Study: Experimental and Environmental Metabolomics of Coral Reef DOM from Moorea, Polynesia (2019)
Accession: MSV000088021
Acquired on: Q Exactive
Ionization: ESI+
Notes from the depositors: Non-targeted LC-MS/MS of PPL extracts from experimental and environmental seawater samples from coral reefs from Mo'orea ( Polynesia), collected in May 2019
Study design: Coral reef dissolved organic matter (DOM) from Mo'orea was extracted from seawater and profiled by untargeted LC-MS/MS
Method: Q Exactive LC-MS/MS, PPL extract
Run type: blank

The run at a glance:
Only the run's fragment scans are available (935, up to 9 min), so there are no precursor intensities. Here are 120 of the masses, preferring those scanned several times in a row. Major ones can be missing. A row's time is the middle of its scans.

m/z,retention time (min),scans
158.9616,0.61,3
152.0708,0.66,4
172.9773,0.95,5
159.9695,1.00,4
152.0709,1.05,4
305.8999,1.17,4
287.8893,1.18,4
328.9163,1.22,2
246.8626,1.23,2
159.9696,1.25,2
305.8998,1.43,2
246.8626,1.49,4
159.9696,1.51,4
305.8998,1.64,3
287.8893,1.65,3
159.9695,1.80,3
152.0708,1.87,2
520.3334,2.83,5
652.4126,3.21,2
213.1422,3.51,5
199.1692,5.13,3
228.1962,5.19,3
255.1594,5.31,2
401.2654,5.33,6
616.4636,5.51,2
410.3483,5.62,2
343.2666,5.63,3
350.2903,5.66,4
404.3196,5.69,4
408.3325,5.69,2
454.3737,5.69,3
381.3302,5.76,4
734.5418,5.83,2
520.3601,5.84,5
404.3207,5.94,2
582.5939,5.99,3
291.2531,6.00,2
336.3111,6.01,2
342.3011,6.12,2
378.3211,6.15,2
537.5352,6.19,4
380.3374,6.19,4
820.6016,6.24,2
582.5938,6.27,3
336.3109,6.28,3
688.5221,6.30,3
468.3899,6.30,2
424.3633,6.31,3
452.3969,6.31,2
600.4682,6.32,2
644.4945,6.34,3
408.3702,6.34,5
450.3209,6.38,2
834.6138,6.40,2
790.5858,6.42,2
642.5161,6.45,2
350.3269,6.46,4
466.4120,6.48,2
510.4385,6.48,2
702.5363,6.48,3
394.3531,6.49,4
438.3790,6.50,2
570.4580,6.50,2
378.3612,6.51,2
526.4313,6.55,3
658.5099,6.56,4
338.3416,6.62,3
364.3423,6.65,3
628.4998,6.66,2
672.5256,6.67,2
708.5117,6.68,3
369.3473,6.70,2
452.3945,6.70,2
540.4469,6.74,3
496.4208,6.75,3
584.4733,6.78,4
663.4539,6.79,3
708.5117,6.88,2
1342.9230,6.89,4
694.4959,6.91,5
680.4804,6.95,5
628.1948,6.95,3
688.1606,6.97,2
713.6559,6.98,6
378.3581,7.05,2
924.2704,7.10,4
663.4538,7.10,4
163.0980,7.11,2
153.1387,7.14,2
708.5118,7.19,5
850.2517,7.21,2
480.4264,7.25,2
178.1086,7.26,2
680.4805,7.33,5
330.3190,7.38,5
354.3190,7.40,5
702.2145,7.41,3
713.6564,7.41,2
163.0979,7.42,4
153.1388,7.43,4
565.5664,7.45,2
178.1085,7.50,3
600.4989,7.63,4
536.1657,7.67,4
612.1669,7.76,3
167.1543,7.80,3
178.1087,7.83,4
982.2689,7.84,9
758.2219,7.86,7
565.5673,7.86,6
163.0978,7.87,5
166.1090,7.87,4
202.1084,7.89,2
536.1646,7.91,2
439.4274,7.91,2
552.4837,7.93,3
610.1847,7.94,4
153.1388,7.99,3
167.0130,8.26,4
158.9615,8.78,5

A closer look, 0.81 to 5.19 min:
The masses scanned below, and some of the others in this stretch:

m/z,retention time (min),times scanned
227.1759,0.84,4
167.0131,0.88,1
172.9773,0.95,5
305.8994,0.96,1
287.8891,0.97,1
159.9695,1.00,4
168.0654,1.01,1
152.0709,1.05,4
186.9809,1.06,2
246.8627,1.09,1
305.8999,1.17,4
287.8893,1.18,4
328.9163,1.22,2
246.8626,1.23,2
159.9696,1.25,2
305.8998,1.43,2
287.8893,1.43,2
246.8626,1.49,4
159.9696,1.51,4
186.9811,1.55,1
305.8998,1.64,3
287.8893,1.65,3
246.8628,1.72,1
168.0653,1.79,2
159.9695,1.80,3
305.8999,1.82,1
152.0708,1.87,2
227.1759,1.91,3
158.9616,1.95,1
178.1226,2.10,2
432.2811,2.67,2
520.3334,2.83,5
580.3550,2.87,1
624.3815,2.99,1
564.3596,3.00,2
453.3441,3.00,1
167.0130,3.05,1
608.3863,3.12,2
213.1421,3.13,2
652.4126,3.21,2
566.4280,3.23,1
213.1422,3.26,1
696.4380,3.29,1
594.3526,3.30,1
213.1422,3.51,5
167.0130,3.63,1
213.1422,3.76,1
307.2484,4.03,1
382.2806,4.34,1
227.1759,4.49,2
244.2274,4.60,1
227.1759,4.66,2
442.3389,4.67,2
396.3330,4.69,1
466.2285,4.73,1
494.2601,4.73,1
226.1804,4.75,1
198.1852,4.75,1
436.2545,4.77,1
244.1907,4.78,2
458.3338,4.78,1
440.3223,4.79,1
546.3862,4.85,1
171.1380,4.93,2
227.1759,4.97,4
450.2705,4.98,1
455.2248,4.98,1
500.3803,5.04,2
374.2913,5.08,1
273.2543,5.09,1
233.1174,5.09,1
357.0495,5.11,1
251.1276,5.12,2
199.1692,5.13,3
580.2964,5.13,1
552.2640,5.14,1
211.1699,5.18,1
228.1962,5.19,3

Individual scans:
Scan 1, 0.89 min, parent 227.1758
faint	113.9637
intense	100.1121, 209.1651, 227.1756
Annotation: Ion formula C12H23N2O2+; adduct and structure open. Estimated probability 1.00.
Annotated peaks: 227.1756 C12H23N2O2+ (precursor); 209.1651 C12H21N2O+; 100.1121 C6H14N+

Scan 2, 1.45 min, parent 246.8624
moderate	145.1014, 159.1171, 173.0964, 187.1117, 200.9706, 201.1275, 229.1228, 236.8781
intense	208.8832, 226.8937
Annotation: No confident match or formula.

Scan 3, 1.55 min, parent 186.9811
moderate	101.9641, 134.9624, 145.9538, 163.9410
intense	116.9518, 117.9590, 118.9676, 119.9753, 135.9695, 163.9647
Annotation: Reads as inorganic or metal-containing ion. Estimated probability 0.80.

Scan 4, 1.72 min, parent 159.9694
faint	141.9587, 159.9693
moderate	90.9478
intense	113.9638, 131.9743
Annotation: Reads as inorganic or metal-containing ion. Estimated probability 0.80.

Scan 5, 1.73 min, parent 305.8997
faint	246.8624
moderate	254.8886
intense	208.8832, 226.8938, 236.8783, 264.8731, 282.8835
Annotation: Reads as inorganic or metal-containing ion. Estimated probability 0.80.

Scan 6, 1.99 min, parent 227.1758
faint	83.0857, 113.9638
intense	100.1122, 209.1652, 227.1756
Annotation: Ion formula C12H23N2O2+; adduct and structure open. Estimated probability 1.00.
Annotated peaks: 227.1756 C12H23N2O2+ (precursor); 209.1652 C12H21N2O+; 100.1122 C6H14N+; 83.0857 C6H11+

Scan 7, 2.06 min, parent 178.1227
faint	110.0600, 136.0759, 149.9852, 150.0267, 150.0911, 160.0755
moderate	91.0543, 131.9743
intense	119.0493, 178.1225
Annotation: Ion C11H16NO+, likely [M+H]+ of C11H15NO; structure open. Estimated probability 0.91.
Annotated peaks: 178.1225 C11H16NO+ (precursor); 150.0911 C9H12NO+; 136.0759 C8H10NO+; 119.0493 C8H7O+; 110.0600 C6H8NO+; 91.0543 C7H7+

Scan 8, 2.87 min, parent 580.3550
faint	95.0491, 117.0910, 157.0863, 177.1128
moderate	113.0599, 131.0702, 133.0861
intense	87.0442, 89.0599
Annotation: Ion formula probably C24H54NO14+. Estimated probability 0.66.
Annotated peaks: 177.1128 C8H17O4+; 157.0863 C8H13O3+; 131.0702 C6H11O3+; 117.0910 C6H13O2+; 113.0599 C6H9O2+; 95.0491 C6H7O+; 89.0599 C4H9O2+; 87.0442 C4H7O2+
Structure candidates for C24H50O14 [M+NH4]+, most likely first: OCCOCCOCCOCCOCCOCCOCCOCCOCCOCCOCCOCCOO (0.20); OCCOCCOCCOCCOCCOCCOOCCOCCOCCOCCOCCOCCO (0.04); none of these (0.76)

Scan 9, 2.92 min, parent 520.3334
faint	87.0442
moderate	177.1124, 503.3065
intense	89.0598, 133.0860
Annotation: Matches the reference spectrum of undecaethylene glycol. Formula C22H46O12, ion [M+NH4]+, structure OCCOCCOCCOCCOCCOCCOCCOCCOCCOCCOCCO.
Annotated peaks: 503.3065 C22H47O12+; 177.1124 C8H17O4+ (piece *CCOCCOCCOCCO); 89.0598 C4H9O2+ (piece *CCOCCO); 87.0442 C4H7O2+

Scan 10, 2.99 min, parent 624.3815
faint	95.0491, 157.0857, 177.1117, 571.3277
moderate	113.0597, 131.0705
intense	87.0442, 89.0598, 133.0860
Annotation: Small ions: 131.0705 C6H11O3+, 113.0597 C6H9O2+, 89.0598 C4H9O2+, 87.0442 C4H7O2+. Often a marker: 89.0598 (polyethylene glycol unit); isomers are possible.

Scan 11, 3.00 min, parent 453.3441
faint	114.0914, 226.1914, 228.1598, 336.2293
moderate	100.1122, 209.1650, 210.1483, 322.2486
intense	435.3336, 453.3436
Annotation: Ion formula C24H45N4O4+; adduct and structure open. Estimated probability 1.00. Likely class: Lactams.
Annotated peaks: 453.3436 C24H45N4O4+ (precursor); 435.3336 C24H43N4O3+; 336.2293 C18H30N3O3+; 322.2486 C18H32N3O2+; 228.1598 C12H22NO3+; 226.1914 C12H24N3O+; 210.1483 C12H20NO2+; 209.1650 C12H21N2O+; 114.0914 C6H12NO+; 100.1122 C6H14N+

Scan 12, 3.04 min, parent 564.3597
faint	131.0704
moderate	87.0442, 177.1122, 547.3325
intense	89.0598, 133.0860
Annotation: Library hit: dodecaethylene glycol; C24H50O13; [M+NH4]+; OCCOCCOCCOCCOCCOCCOCCOCCOCCOCCOCCOCCO.
Annotated peaks: 547.3325 C24H51O13+; 177.1122 C8H17O4+ (piece *CCOCCOCCOCCO); 131.0704 C6H11O3+; 89.0598 C4H9O2+ (piece *CCOCCO); 87.0442 C4H7O2+

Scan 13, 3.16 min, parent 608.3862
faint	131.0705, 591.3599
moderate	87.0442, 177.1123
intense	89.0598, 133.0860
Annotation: C26H54O14, [M+NH4]+: HO-PEG13-OH or an isomer (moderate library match). OCCOCCOCCOCCOCCOCCOCCOCCOCCOCCOCCOCCOCCO.
Annotated peaks: 177.1123 C8H17O4+; 89.0598 C4H9O2+; 87.0442 C4H7O2+

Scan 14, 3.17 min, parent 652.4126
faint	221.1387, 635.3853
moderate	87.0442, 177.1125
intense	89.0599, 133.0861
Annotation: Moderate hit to HO-PEG14-OH, OCCOCCOCCOCCOCCOCCOCCOCCOCCOCCOCCOCCOCCOCCO; C28H58O15 as [M+NH4]+. The formula is firmer than the structure.
Annotated peaks: 635.3853 C28H59O15+; 221.1387 C10H21O5+; 177.1125 C8H17O4+; 89.0599 C4H9O2+; 87.0442 C4H7O2+

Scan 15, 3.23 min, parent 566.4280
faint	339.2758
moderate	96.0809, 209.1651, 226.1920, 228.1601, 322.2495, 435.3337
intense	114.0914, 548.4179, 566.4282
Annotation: [M+H]+ of C30H55N5O5; best candidate, uncertain: O=C1CCCCCNC(=O)CCCCCNC(=O)CCCCCNC(=O)CCCCCNC(=O)CCCCCN1. Estimated probability 0.58.
Annotated peaks: 566.4282 C30H56N5O5+ (precursor); 548.4179 C30H54N5O4+; 435.3337 C24H43N4O3+; 339.2758 C18H35N4O2+; 322.2495 C18H32N3O2+; 228.1601 C12H22NO3+; 226.1920 C12H24N3O+; 209.1651 C12H21N2O+; 114.0914 C6H12NO+; 96.0809 C6H10N+
Structure candidates for C30H55N5O5 [M+H]+, most likely first: O=C1CCCCCNC(=O)CCCCCNC(=O)CCCCCNC(=O)CCCCCNC(=O)CCCCCN1 (0.58); none of these (0.42)

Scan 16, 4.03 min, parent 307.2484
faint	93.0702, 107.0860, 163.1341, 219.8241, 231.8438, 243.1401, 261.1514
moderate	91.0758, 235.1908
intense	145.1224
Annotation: Ion C16H35O5+, likely [M+H]+ of C16H34O5; structure open. Estimated probability 0.75.
Annotated peaks: 235.1908 C12H27O4+; 145.1224 C8H17O2+; 107.0860 C8H11+; 93.0702 C7H9+; 91.0758 C4H11O2+
Structure candidates for C16H34O5 [M+H]+, most likely first: 4-[4-[4-(4-hydroxybutoxy)butoxy]butoxy]butan-1-ol, OCCCCOCCCCOCCCCOCCCCO (0.13); none of these (0.87)

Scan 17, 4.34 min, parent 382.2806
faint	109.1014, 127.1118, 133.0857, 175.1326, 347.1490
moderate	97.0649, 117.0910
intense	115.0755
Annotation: Ion C18H40NO7+, likely [M+NH4]+ of C18H36O7; structure open. Estimated probability 0.97. Likely class: Organooxygen compounds.
Annotated peaks: 175.1326 C9H19O3+; 127.1118 C8H15O+; 117.0910 C6H13O2+; 115.0755 C6H11O2+; 109.1014 C8H13+; 97.0649 C6H9O+
Structure candidates for C18H36O7 [M+NH4]+, most likely first: CC(O)COC(C)COC(C)COC(C)COC(C)COCC1CO1 (in silico) (0.07); CC(O)COC(C)COCC(C)OCC(C)OCC1COC(C)(C)O1 (0.04); CC(=O)COCC(C)OCC(C)OCC(C)OCC(C)OCC(C)O (in silico) (0.03); none of these (0.86)

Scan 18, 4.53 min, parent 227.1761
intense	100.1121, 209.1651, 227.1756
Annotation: Ion formula C12H23N2O2+; adduct and structure open. Estimated probability 1.00.
Annotated peaks: 227.1756 C12H23N2O2+ (precursor); 209.1651 C12H21N2O+; 100.1121 C6H14N+

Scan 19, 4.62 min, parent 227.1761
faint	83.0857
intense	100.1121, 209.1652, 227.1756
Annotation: Ion formula C12H23N2O2+; adduct and structure open. Estimated probability 1.00.
Annotated peaks: 227.1756 C12H23N2O2+ (precursor); 209.1652 C12H21N2O+; 100.1121 C6H14N+; 83.0857 C6H11+

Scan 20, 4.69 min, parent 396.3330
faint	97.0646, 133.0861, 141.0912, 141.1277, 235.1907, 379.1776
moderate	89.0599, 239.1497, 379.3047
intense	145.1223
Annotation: Small ions: 145.1223 C8H17O2+, 141.1277 C9H17O+, 141.0912 C8H13O2+, 89.0599 C4H9O2+.

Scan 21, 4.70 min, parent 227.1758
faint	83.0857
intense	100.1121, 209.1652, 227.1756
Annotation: Ion formula C12H23N2O2+; adduct and structure open. Estimated probability 1.00.
Annotated peaks: 227.1756 C12H23N2O2+ (precursor); 209.1652 C12H21N2O+; 100.1121 C6H14N+; 83.0857 C6H11+

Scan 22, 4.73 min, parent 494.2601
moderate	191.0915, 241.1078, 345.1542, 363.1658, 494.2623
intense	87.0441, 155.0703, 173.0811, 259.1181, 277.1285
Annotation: Ion C22H40NO11+, likely [M+NH4]+ of C22H36O11; structure open. Estimated probability 0.96.
Annotated peaks: 494.2623 C22H40NO11+ (precursor); 363.1658 C16H27O9+; 345.1542 C16H25O8+; 277.1285 C12H21O7+; 259.1181 C12H19O6+; 241.1078 C12H17O5+; 191.0915 C8H15O5+; 173.0811 C8H13O4+; 155.0703 C8H11O3+; 87.0441 C4H7O2+
Structure candidates for C22H36O11 [M+NH4]+, most likely first: CCOC(=O)CC(C)OC(=O)CC(C)OC(=O)CC(C)OC(=O)CC(C)OC(=O)CC(C)O (in silico) (0.13); none of these (0.87)

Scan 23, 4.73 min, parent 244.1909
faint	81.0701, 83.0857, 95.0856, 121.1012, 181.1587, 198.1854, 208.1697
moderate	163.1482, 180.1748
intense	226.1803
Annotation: Ion C13H26NO3+, likely [M+H]+ of C13H25NO3; structure open. Estimated probability 0.99.
Annotated peaks: 226.1803 C13H24NO2+; 208.1697 C13H22NO+; 198.1854 C12H24NO+; 181.1587 C12H21O+; 180.1748 C12H22N+; 163.1482 C12H19+; 121.1012 C9H13+; 95.0856 C7H11+; 83.0857 C6H11+; 81.0701 C6H9+
Structure candidates for C13H25NO3 [M+H]+, most likely first: 13-amino-13-oxotridecanoic acid, NC(=O)CCCCCCCCCCCC(=O)O (in silico) (0.21); none of these (0.79)

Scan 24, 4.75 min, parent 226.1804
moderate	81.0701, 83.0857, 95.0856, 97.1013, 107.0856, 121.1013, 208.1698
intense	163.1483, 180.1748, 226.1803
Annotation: Appears at about the same time as scan 23, and together they fit one molecule, C13H25NO3, as [M+H]+ there and [M+H-H2O]+ here. So this ion is probably C13H24NO2+.
Annotated peaks: 226.1803 C13H24NO2+ (precursor); 208.1698 C13H22NO+; 180.1748 C12H22N+; 163.1483 C12H19+; 121.1013 C9H13+; 107.0856 C8H11+; 97.1013 C7H13+; 95.0856 C7H11+; 83.0857 C6H11+; 81.0701 C6H9+

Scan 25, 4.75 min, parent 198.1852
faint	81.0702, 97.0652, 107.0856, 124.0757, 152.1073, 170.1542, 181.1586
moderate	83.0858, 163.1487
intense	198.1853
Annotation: Ion formula C12H24NO+; adduct and structure open. Estimated probability 0.99.
Annotated peaks: 198.1853 C12H24NO+ (precursor); 181.1586 C12H21O+; 170.1542 C10H20NO+; 163.1487 C12H19+; 107.0856 C8H11+; 97.0652 C6H9O+; 83.0858 C6H11+; 81.0702 C6H9+

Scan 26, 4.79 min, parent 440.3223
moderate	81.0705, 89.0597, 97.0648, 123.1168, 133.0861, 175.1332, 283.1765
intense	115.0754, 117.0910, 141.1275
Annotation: Ion formula C21H46NO8+; adduct and structure open. This ion alone may not settle the call. Estimated probability 0.95.
Annotated peaks: 283.1765 C12H27O7+; 175.1332 C9H19O3+; 141.1275 C9H17O+; 123.1168 C9H15+; 117.0910 C6H13O2+; 115.0754 C6H11O2+; 97.0648 C6H9O+; 89.0597 C4H9O2+; 81.0705 C6H9+

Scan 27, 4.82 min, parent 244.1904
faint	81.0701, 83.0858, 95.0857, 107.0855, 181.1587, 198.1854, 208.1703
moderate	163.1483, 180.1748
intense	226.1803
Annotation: Ion C13H26NO3+, likely [M+H]+ of C13H25NO3; structure open. Estimated probability 0.98.
Annotated peaks: 226.1803 C13H24NO2+; 208.1703 C13H22NO+; 198.1854 C12H24NO+; 181.1587 C12H21O+; 180.1748 C12H22N+; 163.1483 C12H19+; 107.0855 C8H11+; 95.0857 C7H11+; 83.0858 C6H11+; 81.0701 C6H9+
Structure candidates for C13H25NO3 [M+H]+, most likely first: 13-amino-13-oxotridecanoic acid, NC(=O)CCCCCCCCCCCC(=O)O (in silico) (0.21); none of these (0.79)

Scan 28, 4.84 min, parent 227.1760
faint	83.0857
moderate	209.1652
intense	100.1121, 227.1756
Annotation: Ion formula C12H23N2O2+; adduct and structure open. Estimated probability 1.00.
Annotated peaks: 227.1756 C12H23N2O2+ (precursor); 209.1652 C12H21N2O+; 100.1121 C6H14N+; 83.0857 C6H11+

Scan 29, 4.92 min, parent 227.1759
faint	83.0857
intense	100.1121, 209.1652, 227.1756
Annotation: Ion formula C12H23N2O2+; adduct and structure open. Estimated probability 1.00.
Annotated peaks: 227.1756 C12H23N2O2+ (precursor); 209.1652 C12H21N2O+; 100.1121 C6H14N+; 83.0857 C6H11+

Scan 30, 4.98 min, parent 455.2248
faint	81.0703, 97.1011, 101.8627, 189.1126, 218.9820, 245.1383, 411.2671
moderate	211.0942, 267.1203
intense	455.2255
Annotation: Ion formula probably C21H36NaO9+.
Annotated peaks: 455.2255 C21H36NaO9+ (precursor); 267.1203 C12H20NaO5+; 245.1383 C12H21O5+; 211.0942 C9H16NaO4+; 189.1126 C9H17O4+; 97.1011 C7H13+; 81.0703 C6H9+

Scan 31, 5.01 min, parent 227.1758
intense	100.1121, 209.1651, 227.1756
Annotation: Ion formula C12H23N2O2+; adduct and structure open. Estimated probability 1.00.
Annotated peaks: 227.1756 C12H23N2O2+ (precursor); 209.1651 C12H21N2O+; 100.1121 C6H14N+

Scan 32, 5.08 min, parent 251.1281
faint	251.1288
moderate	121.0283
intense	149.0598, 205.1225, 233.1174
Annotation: Ion formula C14H19O4+; adduct and structure open. May be an in-source fragment. Estimated probability 1.00.
Annotated peaks: 251.1288 C14H19O4+ (precursor); 233.1174 C14H17O3+; 205.1225 C13H17O2+; 149.0598 C9H9O2+; 121.0283 C7H5O2+

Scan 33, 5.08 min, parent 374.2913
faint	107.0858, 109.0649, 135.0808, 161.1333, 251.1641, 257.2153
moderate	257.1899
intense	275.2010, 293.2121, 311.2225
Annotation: Ion formula probably C20H40NO5+. Estimated probability 0.75.
Annotated peaks: 311.2225 C18H31O4+; 293.2121 C18H29O3+; 275.2010 C18H27O2+; 257.1899 C18H25O+; 161.1333 C12H17+; 135.0808 C9H11O+; 109.0649 C7H9O+; 107.0858 C8H11+

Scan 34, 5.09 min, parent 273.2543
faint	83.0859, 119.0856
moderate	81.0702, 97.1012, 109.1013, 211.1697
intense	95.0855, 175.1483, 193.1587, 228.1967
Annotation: Precursor loses C2H7N to 228.1967. Small ions: 109.1013 C8H13+, 97.1012 C7H13+, 95.0855 C7H11+, 83.0859 C6H11+, 81.0702 C6H9+.

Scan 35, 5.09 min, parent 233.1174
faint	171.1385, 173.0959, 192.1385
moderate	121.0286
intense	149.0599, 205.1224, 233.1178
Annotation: Ion formula C14H17O3+; adduct and structure open. Estimated probability 1.00.
Annotated peaks: 233.1178 C14H17O3+ (precursor); 205.1224 C13H17O2+; 173.0959 C12H13O+; 149.0599 C9H9O2+; 121.0286 C7H5O2+

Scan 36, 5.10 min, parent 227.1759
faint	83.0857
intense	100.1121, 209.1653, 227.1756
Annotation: Ion formula C12H23N2O2+; adduct and structure open. Estimated probability 1.00.
Annotated peaks: 227.1756 C12H23N2O2+ (precursor); 209.1653 C12H21N2O+; 100.1121 C6H14N+; 83.0857 C6H11+

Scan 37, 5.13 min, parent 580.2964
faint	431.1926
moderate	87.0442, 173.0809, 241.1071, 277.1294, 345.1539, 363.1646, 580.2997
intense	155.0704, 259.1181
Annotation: Ion C26H46NO13+, likely [M+NH4]+ of C26H42O13; structure open. Estimated probability 0.97.
Annotated peaks: 580.2997 C26H46NO13+ (precursor); 431.1926 C20H31O10+; 363.1646 C16H27O9+; 345.1539 C16H25O8+; 277.1294 C12H21O7+; 259.1181 C12H19O6+; 241.1071 C12H17O5+; 173.0809 C8H13O4+; 155.0704 C8H11O3+; 87.0442 C4H7O2+
Structure candidates for C26H42O13 [M+NH4]+, most likely first: CCOC(=O)CC(C)OC(=O)CC(C)OC(=O)CC(C)OC(=O)CC(C)OC(=O)CC(C)OC(=O)CC(C)O (in silico) (0.13); none of these (0.87)

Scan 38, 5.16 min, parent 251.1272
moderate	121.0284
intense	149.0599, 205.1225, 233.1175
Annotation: Ion formula C14H19O4+; adduct and structure open. May be an in-source fragment. Estimated probability 1.00.
Annotated peaks: 233.1175 C14H17O3+; 205.1225 C13H17O2+; 149.0599 C9H9O2+; 121.0284 C7H5O2+

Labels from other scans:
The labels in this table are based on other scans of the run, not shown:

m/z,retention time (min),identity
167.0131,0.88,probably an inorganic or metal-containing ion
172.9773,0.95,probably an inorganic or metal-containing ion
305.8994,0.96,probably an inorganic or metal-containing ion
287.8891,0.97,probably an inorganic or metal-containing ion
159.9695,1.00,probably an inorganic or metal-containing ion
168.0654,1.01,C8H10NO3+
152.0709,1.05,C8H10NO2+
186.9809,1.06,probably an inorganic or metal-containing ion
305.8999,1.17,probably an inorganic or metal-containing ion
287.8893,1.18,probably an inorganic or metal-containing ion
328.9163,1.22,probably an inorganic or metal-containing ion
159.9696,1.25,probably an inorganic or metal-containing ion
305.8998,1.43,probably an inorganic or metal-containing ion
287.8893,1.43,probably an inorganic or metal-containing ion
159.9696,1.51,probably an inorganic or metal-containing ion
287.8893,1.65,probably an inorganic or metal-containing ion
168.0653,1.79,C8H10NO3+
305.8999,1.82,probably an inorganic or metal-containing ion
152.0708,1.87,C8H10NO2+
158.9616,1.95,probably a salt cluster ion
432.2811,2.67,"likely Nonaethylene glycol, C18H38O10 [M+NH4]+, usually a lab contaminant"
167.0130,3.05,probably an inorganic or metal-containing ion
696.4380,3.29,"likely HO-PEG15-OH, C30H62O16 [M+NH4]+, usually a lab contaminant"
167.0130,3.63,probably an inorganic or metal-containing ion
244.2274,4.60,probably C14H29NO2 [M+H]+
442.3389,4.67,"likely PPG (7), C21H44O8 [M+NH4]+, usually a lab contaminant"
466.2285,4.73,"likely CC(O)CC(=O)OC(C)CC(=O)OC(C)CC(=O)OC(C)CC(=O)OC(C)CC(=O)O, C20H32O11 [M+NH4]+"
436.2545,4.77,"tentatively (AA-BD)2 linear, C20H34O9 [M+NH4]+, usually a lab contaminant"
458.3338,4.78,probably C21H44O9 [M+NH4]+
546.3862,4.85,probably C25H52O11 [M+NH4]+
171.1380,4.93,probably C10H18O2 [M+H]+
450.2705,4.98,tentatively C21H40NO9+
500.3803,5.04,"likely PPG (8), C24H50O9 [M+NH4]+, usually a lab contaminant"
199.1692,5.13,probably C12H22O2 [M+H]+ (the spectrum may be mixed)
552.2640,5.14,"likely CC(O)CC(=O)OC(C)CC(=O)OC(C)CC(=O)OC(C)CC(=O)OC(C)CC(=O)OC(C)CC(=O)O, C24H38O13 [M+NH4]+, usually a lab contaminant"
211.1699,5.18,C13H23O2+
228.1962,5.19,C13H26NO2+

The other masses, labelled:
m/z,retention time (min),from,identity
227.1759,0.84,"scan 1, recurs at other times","C12H23N2O2+ (perhaps background, or a peak's tail)"
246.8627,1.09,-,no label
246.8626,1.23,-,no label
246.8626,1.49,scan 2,no label
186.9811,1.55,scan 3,probably an inorganic or metal-containing ion
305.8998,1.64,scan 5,probably an inorganic or metal-containing ion
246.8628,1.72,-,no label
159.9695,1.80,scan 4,probably an inorganic or metal-containing ion
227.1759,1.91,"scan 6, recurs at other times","C12H23N2O2+ (perhaps background, or a peak's tail)"
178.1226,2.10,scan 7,probably C11H15NO [M+H]+
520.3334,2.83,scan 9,"putatively undecaethylene glycol, C22H46O12 [M+NH4]+, usually a lab contaminant"
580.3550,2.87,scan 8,tentatively C24H54NO14+
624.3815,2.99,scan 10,no label
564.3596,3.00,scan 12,"putatively dodecaethylene glycol, C24H50O13 [M+NH4]+, usually a lab contaminant"
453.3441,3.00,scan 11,C24H45N4O4+
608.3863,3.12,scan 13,"tentatively HO-PEG13-OH or an isomer, C26H54O14 [M+NH4]+, usually a lab contaminant"
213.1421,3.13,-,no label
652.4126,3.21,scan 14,"tentatively HO-PEG14-OH or an isomer, C28H58O15 [M+NH4]+, usually a lab contaminant"
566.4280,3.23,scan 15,"tentatively O=C1CCCCCNC(=O)CCCCCNC(=O)CCCCCNC(=O)CCCCCNC(=O)CCCCCN1, C30H55N5O5 [M+H]+, usually a lab contaminant"
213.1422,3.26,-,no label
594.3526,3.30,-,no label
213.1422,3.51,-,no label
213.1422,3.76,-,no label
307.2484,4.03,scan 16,probably C16H34O5 [M+H]+
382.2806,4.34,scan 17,probably C18H36O7 [M+NH4]+
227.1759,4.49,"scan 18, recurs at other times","C12H23N2O2+ (perhaps background, or a peak's tail)"
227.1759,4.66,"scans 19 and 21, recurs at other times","C12H23N2O2+ (perhaps background, or a peak's tail)"
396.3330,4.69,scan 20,no label
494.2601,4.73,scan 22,probably C22H36O11 [M+NH4]+
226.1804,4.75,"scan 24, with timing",probably [M+H-H2O]+ of the molecule that gives 244.1907 (C13H25NO3)
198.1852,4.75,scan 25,C12H24NO+
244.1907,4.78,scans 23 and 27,probably C13H25NO3 [M+H]+
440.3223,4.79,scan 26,probably C21H46NO8+
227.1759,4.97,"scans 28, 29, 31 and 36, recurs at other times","C12H23N2O2+ (perhaps background, or a peak's tail)"
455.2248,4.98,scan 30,tentatively C21H36NaO9+
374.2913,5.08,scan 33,tentatively C20H40NO5+
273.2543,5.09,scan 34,no label
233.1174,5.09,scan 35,C14H17O3+
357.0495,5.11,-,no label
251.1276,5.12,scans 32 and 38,C14H19O4+
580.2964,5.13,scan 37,probably C26H42O13 [M+NH4]+

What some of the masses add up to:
- At 4.78 min, 2 masses probably come from one molecule, C13H25NO3: 244.1907 [M+H]+ and 226.1804 [M+H-H2O]+.